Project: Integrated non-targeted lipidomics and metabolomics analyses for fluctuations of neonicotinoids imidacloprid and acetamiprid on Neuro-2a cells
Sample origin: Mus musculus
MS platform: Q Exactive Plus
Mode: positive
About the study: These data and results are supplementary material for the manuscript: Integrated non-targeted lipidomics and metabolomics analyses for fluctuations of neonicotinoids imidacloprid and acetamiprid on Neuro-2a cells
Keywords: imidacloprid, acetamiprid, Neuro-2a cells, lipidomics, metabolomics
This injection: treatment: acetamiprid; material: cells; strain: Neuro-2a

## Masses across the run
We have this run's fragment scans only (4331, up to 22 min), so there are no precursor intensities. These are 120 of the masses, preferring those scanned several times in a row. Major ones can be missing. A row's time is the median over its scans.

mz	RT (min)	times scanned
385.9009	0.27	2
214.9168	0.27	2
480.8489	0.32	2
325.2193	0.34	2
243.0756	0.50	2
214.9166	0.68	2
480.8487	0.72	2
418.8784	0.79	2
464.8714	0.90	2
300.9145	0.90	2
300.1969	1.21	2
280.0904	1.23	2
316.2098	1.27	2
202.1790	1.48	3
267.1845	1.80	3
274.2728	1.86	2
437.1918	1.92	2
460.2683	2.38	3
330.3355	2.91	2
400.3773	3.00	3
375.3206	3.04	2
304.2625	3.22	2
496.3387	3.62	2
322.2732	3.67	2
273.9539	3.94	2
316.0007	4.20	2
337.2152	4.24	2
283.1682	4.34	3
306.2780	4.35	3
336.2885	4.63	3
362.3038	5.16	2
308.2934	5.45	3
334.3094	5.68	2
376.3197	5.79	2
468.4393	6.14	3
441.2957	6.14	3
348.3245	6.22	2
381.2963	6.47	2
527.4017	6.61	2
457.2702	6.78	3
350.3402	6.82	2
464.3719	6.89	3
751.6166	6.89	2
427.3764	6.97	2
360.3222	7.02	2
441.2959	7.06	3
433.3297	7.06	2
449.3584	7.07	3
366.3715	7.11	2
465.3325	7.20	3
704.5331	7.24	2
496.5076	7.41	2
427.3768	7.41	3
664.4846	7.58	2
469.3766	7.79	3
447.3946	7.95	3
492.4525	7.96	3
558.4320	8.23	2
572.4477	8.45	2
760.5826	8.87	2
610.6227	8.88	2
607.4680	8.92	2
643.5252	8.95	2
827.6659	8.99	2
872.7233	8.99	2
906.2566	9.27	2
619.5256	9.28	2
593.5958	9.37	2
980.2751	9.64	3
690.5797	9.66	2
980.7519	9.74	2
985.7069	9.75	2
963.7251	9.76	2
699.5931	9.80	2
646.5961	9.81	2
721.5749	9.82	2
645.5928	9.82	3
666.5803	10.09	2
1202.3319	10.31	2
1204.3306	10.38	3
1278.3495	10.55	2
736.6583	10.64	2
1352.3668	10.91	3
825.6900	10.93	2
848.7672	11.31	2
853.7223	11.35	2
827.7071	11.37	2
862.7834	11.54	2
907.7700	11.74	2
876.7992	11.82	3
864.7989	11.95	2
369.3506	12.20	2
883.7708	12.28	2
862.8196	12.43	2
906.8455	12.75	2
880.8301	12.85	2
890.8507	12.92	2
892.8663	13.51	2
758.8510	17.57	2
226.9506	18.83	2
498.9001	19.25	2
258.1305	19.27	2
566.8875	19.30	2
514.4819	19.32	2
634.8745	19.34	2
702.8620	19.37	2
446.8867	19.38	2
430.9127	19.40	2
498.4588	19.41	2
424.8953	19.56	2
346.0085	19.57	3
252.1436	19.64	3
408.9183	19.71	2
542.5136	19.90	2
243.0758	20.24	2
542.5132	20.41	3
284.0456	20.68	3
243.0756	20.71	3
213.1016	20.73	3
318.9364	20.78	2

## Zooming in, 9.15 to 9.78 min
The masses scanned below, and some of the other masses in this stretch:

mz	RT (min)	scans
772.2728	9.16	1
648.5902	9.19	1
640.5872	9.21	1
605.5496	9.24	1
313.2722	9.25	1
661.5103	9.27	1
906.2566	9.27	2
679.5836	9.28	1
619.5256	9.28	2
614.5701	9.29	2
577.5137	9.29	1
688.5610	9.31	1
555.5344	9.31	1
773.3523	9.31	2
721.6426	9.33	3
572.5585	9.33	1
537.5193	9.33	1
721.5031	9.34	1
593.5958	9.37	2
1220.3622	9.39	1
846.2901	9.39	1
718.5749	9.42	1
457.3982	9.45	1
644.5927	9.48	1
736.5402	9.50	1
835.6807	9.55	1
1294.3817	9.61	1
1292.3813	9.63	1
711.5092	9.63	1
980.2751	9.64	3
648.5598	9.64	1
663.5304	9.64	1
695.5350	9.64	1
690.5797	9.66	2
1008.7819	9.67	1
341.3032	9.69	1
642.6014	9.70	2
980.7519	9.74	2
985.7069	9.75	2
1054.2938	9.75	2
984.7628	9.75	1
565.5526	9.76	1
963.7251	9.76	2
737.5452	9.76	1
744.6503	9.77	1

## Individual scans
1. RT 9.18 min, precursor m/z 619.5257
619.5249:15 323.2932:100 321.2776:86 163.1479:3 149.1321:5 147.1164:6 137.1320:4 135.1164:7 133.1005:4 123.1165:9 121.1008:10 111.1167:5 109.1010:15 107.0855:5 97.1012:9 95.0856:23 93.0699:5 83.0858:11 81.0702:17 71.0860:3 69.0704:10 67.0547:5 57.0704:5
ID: C37H72NaO5+; most likely C37H72O5 as [M+Na]+. No structure assigned. This scan alone may not settle the call. Estimated probability 0.78.
Assigned peaks: 619.5249 C37H72NaO5+ precursor | 323.2932 C21H39O2+ | 321.2776 C21H37O2+ | 149.1321 C11H17+ | 147.1164 C11H15+ | 137.1320 C10H17+ | 135.1164 C10H15+ | 111.1167 C8H15+ | 109.1010 C8H13+ | 107.0855 C8H11+ | 97.1012 C7H13+ | 95.0856 C7H11+ | 93.0699 C7H9+ | 83.0858 C6H11+ | 81.0702 C6H9+ | 69.0704 C5H9+ | 67.0547 C5H7+ | 57.0704 C4H9+

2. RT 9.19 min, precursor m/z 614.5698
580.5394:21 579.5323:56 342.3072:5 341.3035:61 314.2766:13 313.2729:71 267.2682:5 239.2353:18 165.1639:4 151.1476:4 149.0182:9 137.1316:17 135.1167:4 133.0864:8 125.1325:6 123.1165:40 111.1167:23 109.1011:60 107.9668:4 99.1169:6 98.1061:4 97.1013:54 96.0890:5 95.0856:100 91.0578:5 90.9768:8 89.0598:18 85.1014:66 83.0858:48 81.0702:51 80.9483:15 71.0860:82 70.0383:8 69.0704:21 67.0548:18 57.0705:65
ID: Elutes with scan 1, and the two masses fit one molecule, C37H72O5, as [M+Na]+ there and [M+NH4]+ here. Lipid: DG 16:0_18:0 (C37H72O5, [M+NH4]+).
Assigned peaks: 579.5323 C37H71O4+ | 341.3035 C21H41O3+ | 313.2729 C19H37O3+ | 267.2682 C18H35O+ | 165.1639 C12H21+ | 151.1476 C11H19+ | 137.1316 C10H17+ | 135.1167 C10H15+ | 125.1325 C9H17+ | 111.1167 C8H15+ | 109.1011 C8H13+ | 99.1169 C7H15+ | 97.1013 C7H13+ | 95.0856 C7H11+ | 85.1014 C6H13+ | 83.0858 C6H11+ | 81.0702 C6H9+ | 71.0860 C5H11+ | 69.0704 C5H9+ | 67.0548 C5H7+ | 57.0705 C4H9+

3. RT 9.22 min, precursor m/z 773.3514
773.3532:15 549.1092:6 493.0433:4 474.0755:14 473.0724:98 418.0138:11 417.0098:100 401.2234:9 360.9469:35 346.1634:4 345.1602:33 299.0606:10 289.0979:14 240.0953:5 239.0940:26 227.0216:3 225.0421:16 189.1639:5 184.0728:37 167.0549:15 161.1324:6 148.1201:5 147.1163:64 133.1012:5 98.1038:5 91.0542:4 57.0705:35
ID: Low-mass fragments fit 161.1324 C12H17+, 147.1163 C11H15+, 133.1012 C10H13+, 57.0705 C4H9+.

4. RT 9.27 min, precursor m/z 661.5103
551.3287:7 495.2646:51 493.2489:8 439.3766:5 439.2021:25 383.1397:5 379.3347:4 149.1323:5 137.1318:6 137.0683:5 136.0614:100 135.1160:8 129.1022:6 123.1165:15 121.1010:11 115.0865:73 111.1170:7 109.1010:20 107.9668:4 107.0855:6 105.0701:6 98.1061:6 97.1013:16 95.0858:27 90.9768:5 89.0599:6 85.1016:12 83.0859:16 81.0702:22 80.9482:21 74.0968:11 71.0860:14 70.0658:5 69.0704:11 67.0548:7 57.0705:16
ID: Low-mass fragments fit 149.1323 C11H17+, 137.1318 C10H17+, 136.0614 C5H6N5+, 129.1022 C6H13N2O+, 115.0865 C5H11N2O+, 111.1170 C8H15+, 109.1010 C8H13+, 107.0855 C8H11+, 105.0701 C8H9+, 97.1013 C7H13+, 95.0858 C7H11+, 89.0599 C4H9O2+, 85.1016 C6H13+, 83.0859 C6H11+, 81.0702 C6H9+, 74.0968 C4H12N+, 71.0860 C5H11+, 69.0704 C5H9+, 67.0548 C5H7+, 57.0705 C4H9+.

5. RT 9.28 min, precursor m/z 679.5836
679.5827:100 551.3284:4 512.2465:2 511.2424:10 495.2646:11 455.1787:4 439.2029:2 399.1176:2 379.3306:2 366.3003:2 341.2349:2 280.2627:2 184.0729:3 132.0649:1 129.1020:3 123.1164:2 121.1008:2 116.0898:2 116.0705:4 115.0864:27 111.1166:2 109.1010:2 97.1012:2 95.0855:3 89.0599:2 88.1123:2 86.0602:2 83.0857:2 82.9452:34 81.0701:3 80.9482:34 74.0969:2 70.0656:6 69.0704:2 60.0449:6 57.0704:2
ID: Low-mass fragments fit 129.1020 C6H13N2O+, 116.0705 C5H10NO2+, 115.0864 C5H11N2O+, 111.1166 C8H15+, 109.1010 C8H13+, 97.1012 C7H13+, 95.0855 C7H11+, 86.0602 C4H8NO+, 83.0857 C6H11+, 81.0701 C6H9+, 70.0656 C4H8N+, 69.0704 C5H9+, 60.0449 C2H6NO+.

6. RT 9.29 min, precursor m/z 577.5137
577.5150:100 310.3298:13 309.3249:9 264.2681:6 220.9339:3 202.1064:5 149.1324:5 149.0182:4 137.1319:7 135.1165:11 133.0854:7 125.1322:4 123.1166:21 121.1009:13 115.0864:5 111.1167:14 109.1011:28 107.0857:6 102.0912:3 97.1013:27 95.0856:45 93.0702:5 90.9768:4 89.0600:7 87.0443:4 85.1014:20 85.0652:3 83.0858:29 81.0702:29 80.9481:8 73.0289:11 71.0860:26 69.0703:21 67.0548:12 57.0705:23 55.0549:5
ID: Low-mass fragments fit 149.1324 C11H17+, 137.1319 C10H17+, 135.1165 C10H15+, 125.1322 C9H17+, 115.0864 C5H11N2O+, 111.1167 C8H15+, 109.1011 C8H13+, 107.0857 C8H11+, 102.0912 C5H12NO+, 97.1013 C7H13+, 95.0856 C7H11+, 93.0702 C7H9+, 89.0600 C4H9O2+, 87.0443 C4H7O2+, 85.1014 C6H13+, 85.0652 C5H9O+, 83.0858 C6H11+, 81.0702 C6H9+, 73.0289 C3H5O2+, 71.0860 C5H11+, 69.0703 C5H9+, 67.0548 C5H7+, 57.0705 C4H9+, 55.0549 C4H7+.

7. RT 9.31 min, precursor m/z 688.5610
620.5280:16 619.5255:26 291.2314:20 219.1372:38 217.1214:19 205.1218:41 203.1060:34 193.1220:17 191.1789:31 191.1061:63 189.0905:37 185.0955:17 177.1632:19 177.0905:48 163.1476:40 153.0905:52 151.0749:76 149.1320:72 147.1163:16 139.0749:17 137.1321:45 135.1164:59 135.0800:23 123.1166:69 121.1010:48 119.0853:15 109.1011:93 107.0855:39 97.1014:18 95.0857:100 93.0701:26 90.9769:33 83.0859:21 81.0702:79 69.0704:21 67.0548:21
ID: Ranked ion formulas (unconfirmed): C39H79NO6P+, score 0.77. Under C39H79NO6P+: assigned ions: 291.2314 C19H31O2+, 219.1372 C14H19O2+, 217.1214 C14H17O2+, 205.1218 C13H17O2+, 203.1060 C13H15O2+, 193.1220 C12H17O2+, 191.1789 C14H23+, 191.1061 C12H15O2+, 189.0905 C12H13O2+, 185.0955 C13H13O+, 177.1632 C13H21+, 177.0905 C11H13O2+, 163.1476 C12H19+, 153.0905 C9H13O2+, 151.0749 C9H11O2+, 149.1320 C11H17+, 147.1163 C11H15+, 139.0749 C8H11O2+, 137.1321 C10H17+, 135.1164 C10H15+, 135.0800 C9H11O+, 119.0853 C9H11+, 109.1011 C8H13+, 107.0855 C8H11+, 97.1014 C7H13+, 95.0857 C7H11+, 93.0701 C7H9+, 83.0859 C6H11+, 81.0702 C6H9+, 69.0704 C5H9+, 67.0548 C5H7+.

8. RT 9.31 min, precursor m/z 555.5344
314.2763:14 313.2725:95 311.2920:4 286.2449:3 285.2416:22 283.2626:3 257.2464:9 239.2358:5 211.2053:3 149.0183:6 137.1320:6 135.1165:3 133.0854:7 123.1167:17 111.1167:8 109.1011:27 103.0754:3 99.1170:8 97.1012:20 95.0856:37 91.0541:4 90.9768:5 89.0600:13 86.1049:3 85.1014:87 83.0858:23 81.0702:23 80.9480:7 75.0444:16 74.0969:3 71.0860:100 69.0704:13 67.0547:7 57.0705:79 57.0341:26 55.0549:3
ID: Ion formula probably C35H71O4+. Estimated probability 0.86. Class: Glycerolipids. This scan alone may not settle the call.
Assigned peaks: 313.2725 C19H37O3+ | 285.2416 C17H33O3+ | 257.2464 C16H33O2+ | 239.2358 C16H31O+ | 137.1320 C10H17+ | 111.1167 C8H15+ | 109.1011 C8H13+ | 99.1170 C7H15+ | 97.1012 C7H13+ | 95.0856 C7H11+ | 91.0541 C7H7+ | 85.1014 C6H13+ | 83.0858 C6H11+ | 81.0702 C6H9+ | 75.0444 C3H7O2+ | 71.0860 C5H11+ | 69.0704 C5H9+ | 67.0547 C5H7+ | 57.0705 C4H9+ | 57.0341 C3H5O+

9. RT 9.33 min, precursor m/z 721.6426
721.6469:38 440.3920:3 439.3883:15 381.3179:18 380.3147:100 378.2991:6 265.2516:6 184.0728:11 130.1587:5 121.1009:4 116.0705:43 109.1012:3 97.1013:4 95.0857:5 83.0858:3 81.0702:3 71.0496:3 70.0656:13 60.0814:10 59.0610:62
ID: Ranked ion formulas (unconfirmed): C44H85N2O5+, score 0.79. Under C44H85N2O5+: peaks explained: 439.3883 C26H51N2O3+, 380.3147 C23H42NO3+, 378.2991 C23H40NO3+, 265.2516 C18H33O+, 130.1587 C8H20N+, 116.0705 C5H10NO2+, 95.0857 C7H11+, 70.0656 C4H8N+, 60.0814 C3H10N+, 59.0610 C2H7N2+.

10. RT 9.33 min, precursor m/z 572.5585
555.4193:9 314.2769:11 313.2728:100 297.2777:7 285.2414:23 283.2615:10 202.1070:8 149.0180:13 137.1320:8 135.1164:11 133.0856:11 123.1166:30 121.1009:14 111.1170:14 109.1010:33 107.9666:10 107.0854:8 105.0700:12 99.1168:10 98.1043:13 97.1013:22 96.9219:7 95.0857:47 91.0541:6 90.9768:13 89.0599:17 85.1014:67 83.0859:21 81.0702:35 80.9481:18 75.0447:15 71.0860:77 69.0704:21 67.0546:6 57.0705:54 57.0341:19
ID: C35H74NO4+; most likely C35H70O4 as [M+NH4]+. No structure assigned. Estimated probability 0.96. Class: Glycerolipids.
Assigned peaks: 313.2728 C19H37O3+ | 297.2777 C19H37O2+ | 285.2414 C17H33O3+ | 137.1320 C10H17+ | 135.1164 C10H15+ | 111.1170 C8H15+ | 109.1010 C8H13+ | 107.0854 C8H11+ | 105.0700 C8H9+ | 99.1168 C7H15+ | 97.1013 C7H13+ | 95.0857 C7H11+ | 91.0541 C7H7+ | 85.1014 C6H13+ | 83.0859 C6H11+ | 81.0702 C6H9+ | 75.0447 C3H7O2+ | 71.0860 C5H11+ | 69.0704 C5H9+ | 67.0546 C5H7+ | 57.0705 C4H9+ | 57.0341 C3H5O+

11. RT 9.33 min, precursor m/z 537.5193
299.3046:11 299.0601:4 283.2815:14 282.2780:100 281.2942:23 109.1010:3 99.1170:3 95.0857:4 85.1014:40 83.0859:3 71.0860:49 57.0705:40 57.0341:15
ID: Low-mass fragments fit 85.1014 C6H13+, 71.0860 C5H11+, 57.0705 C4H9+, 57.0341 C3H5O+.

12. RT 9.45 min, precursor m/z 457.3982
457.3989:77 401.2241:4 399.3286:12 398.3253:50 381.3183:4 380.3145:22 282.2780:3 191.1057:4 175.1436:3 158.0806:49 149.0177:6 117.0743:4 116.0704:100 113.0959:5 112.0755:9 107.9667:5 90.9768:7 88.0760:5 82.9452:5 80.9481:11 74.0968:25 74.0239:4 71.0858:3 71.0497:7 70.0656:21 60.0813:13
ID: Losses from the precursor: C3H9N to 398.3253. Ranked ion formulas (unconfirmed): C26H53N2O4+, score 0.59. The first would be C26H52N2O4 as [M+H]+. Under C26H53N2O4+: assigned product ions: 398.3253 C23H44NO4+, 380.3145 C23H42NO3+, 158.0806 C7H12NO3+, 116.0704 C5H10NO2+, 113.0959 C7H13O+, 112.0755 C6H10NO+, 88.0760 C4H10NO+, 74.0968 C4H12N+, 71.0497 C4H7O+, 70.0656 C4H8N+, 60.0813 C3H10N+.

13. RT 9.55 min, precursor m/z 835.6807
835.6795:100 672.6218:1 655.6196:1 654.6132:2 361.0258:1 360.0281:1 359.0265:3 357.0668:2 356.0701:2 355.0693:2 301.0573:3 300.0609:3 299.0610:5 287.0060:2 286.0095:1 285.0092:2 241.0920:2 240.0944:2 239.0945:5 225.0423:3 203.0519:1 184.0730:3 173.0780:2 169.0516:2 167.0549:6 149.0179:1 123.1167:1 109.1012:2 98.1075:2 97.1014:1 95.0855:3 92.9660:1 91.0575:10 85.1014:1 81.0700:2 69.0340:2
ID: Losses from the precursor: C6H12O6 to 655.6196. Low-mass fragments fit 109.1012 C8H13+, 97.1014 C7H13+, 95.0855 C7H11+, 85.1014 C6H13+, 81.0700 C6H9+, 69.0340 C4H5O+.

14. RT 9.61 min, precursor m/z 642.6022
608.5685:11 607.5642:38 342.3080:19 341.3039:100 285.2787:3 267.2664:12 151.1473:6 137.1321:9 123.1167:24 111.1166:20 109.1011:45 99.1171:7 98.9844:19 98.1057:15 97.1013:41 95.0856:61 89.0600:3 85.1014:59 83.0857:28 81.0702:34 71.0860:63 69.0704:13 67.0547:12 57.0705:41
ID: [M+NH4]+ of DG 18:0_18:0, C39H76O5 (rule-based lipid annotation). Branching and the place of the chain on the backbone are not determined.
Assigned peaks: 607.5642 C39H75O4+ | 341.3039 C21H41O3+ | 151.1473 C11H19+ | 137.1321 C10H17+ | 111.1166 C8H15+ | 109.1011 C8H13+ | 99.1171 C7H15+ | 97.1013 C7H13+ | 95.0856 C7H11+ | 85.1014 C6H13+ | 83.0857 C6H11+ | 81.0702 C6H9+ | 71.0860 C5H11+ | 69.0704 C5H9+ | 67.0547 C5H7+ | 57.0705 C4H9+

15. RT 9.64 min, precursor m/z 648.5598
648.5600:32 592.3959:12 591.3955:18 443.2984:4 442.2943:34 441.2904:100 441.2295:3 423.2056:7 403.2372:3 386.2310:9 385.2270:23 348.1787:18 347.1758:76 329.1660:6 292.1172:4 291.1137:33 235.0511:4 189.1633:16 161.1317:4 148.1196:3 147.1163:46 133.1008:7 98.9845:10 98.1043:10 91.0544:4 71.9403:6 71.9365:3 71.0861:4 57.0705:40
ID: Low-mass fragments fit 147.1163 C11H15+, 133.1008 C10H13+, 57.0705 C4H9+.

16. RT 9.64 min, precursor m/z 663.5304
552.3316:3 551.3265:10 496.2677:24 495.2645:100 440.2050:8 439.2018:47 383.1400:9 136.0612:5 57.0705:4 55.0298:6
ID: Elutes with scan 14, and the two masses fit one molecule, C39H76O5, as [M+NH4]+ there and [M+K]+ here. That would make the ion C39H76KO5+.

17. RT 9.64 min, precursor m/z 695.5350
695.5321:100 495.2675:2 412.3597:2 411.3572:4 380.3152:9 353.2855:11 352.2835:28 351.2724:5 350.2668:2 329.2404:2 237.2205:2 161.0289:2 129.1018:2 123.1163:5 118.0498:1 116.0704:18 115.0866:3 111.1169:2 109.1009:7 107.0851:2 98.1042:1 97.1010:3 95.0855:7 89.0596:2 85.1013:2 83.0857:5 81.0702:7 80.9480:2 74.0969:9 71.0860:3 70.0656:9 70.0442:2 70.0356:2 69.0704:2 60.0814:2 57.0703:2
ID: Low-mass fragments fit 118.0498 C4H8NO3+, 116.0704 C5H10NO2+, 115.0866 C5H11N2O+, 111.1169 C8H15+, 109.1009 C8H13+, 107.0851 C8H11+, 97.1010 C7H13+, 95.0855 C7H11+, 89.0596 C4H9O2+, 85.1013 C6H13+, 83.0857 C6H11+, 81.0702 C6H9+, 74.0969 C4H12N+, 71.0860 C5H11+, 70.0656 C4H8N+, 69.0704 C5H9+, 57.0703 C4H9+.

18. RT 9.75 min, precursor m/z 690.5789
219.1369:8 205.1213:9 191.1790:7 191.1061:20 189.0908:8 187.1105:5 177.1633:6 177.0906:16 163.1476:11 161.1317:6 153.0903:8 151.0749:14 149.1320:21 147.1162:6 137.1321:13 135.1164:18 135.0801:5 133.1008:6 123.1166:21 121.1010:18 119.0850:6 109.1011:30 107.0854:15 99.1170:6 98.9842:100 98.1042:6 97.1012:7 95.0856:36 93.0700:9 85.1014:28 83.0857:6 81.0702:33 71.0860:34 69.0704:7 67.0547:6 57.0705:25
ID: Low-mass fragments fit 163.1476 C12H19+, 161.1317 C12H17+, 149.1320 C11H17+, 147.1162 C11H15+, 137.1321 C10H17+, 135.1164 C10H15+, 135.0801 C9H11O+, 133.1008 C10H13+, 119.0850 C9H11+, 109.1011 C8H13+, 107.0854 C8H11+, 99.1170 C7H15+, 97.1012 C7H13+, 95.0856 C7H11+, 93.0700 C7H9+, 85.1014 C6H13+, 83.0857 C6H11+, 81.0702 C6H9+, 71.0860 C5H11+, 69.0704 C5H9+, 67.0547 C5H7+, 57.0705 C4H9+.

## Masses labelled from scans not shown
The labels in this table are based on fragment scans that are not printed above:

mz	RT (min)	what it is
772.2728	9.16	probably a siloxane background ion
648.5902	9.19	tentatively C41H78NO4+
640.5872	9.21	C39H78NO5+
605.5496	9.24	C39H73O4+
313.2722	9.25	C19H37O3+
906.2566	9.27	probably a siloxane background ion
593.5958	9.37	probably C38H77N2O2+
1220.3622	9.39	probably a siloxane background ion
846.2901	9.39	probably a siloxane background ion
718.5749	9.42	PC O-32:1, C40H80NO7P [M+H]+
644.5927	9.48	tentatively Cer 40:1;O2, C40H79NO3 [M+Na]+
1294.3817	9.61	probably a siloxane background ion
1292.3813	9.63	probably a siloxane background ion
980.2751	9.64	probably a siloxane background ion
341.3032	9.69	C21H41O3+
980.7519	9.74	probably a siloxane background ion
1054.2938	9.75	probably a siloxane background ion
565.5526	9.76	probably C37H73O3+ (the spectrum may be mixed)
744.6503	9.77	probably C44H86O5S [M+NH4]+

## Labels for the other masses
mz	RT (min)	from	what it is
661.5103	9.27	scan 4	no label
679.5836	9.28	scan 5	no label
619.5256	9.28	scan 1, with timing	probably [M+Na]+ of the molecule that gives 614.5701 (DG 16:0_18:0)
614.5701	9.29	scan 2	DG 16:0_18:0, C37H72O5 [M+NH4]+
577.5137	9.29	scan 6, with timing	probably [M+Na]+ of the molecule that gives 572.5585 (C35H70O4)
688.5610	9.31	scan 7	no label
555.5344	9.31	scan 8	tentatively C35H71O4+
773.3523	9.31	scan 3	no label
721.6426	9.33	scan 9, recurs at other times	no label (perhaps background, or a peak's tail)
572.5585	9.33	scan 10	probably C35H70O4 [M+NH4]+
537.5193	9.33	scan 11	no label
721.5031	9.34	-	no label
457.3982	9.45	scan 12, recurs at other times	no label (perhaps background, or a peak's tail)
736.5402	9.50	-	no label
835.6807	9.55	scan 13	no label
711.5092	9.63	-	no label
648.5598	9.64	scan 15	no label
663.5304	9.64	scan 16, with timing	probably [M+K]+ of the molecule that gives 642.6014 (DG 18:0_18:0)
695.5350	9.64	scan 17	no label
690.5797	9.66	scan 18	no label
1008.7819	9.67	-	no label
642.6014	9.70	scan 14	DG 18:0_18:0, C39H76O5 [M+NH4]+
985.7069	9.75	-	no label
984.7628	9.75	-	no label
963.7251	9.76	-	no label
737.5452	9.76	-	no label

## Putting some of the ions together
- At 9.29 min, 2 masses probably come from one molecule, DG 16:0_18:0 (C37H72O5): 614.5701 [M+NH4]+ and 619.5256 [M+Na]+.
- At 9.33 min, 2 masses probably come from one molecule, C35H70O4: 572.5585 [M+NH4]+ and 577.5137 [M+Na]+.
- At 9.70 min, 2 masses probably come from one molecule, DG 18:0_18:0 (C39H76O5): 642.6014 [M+NH4]+ and 663.5304 [M+K]+.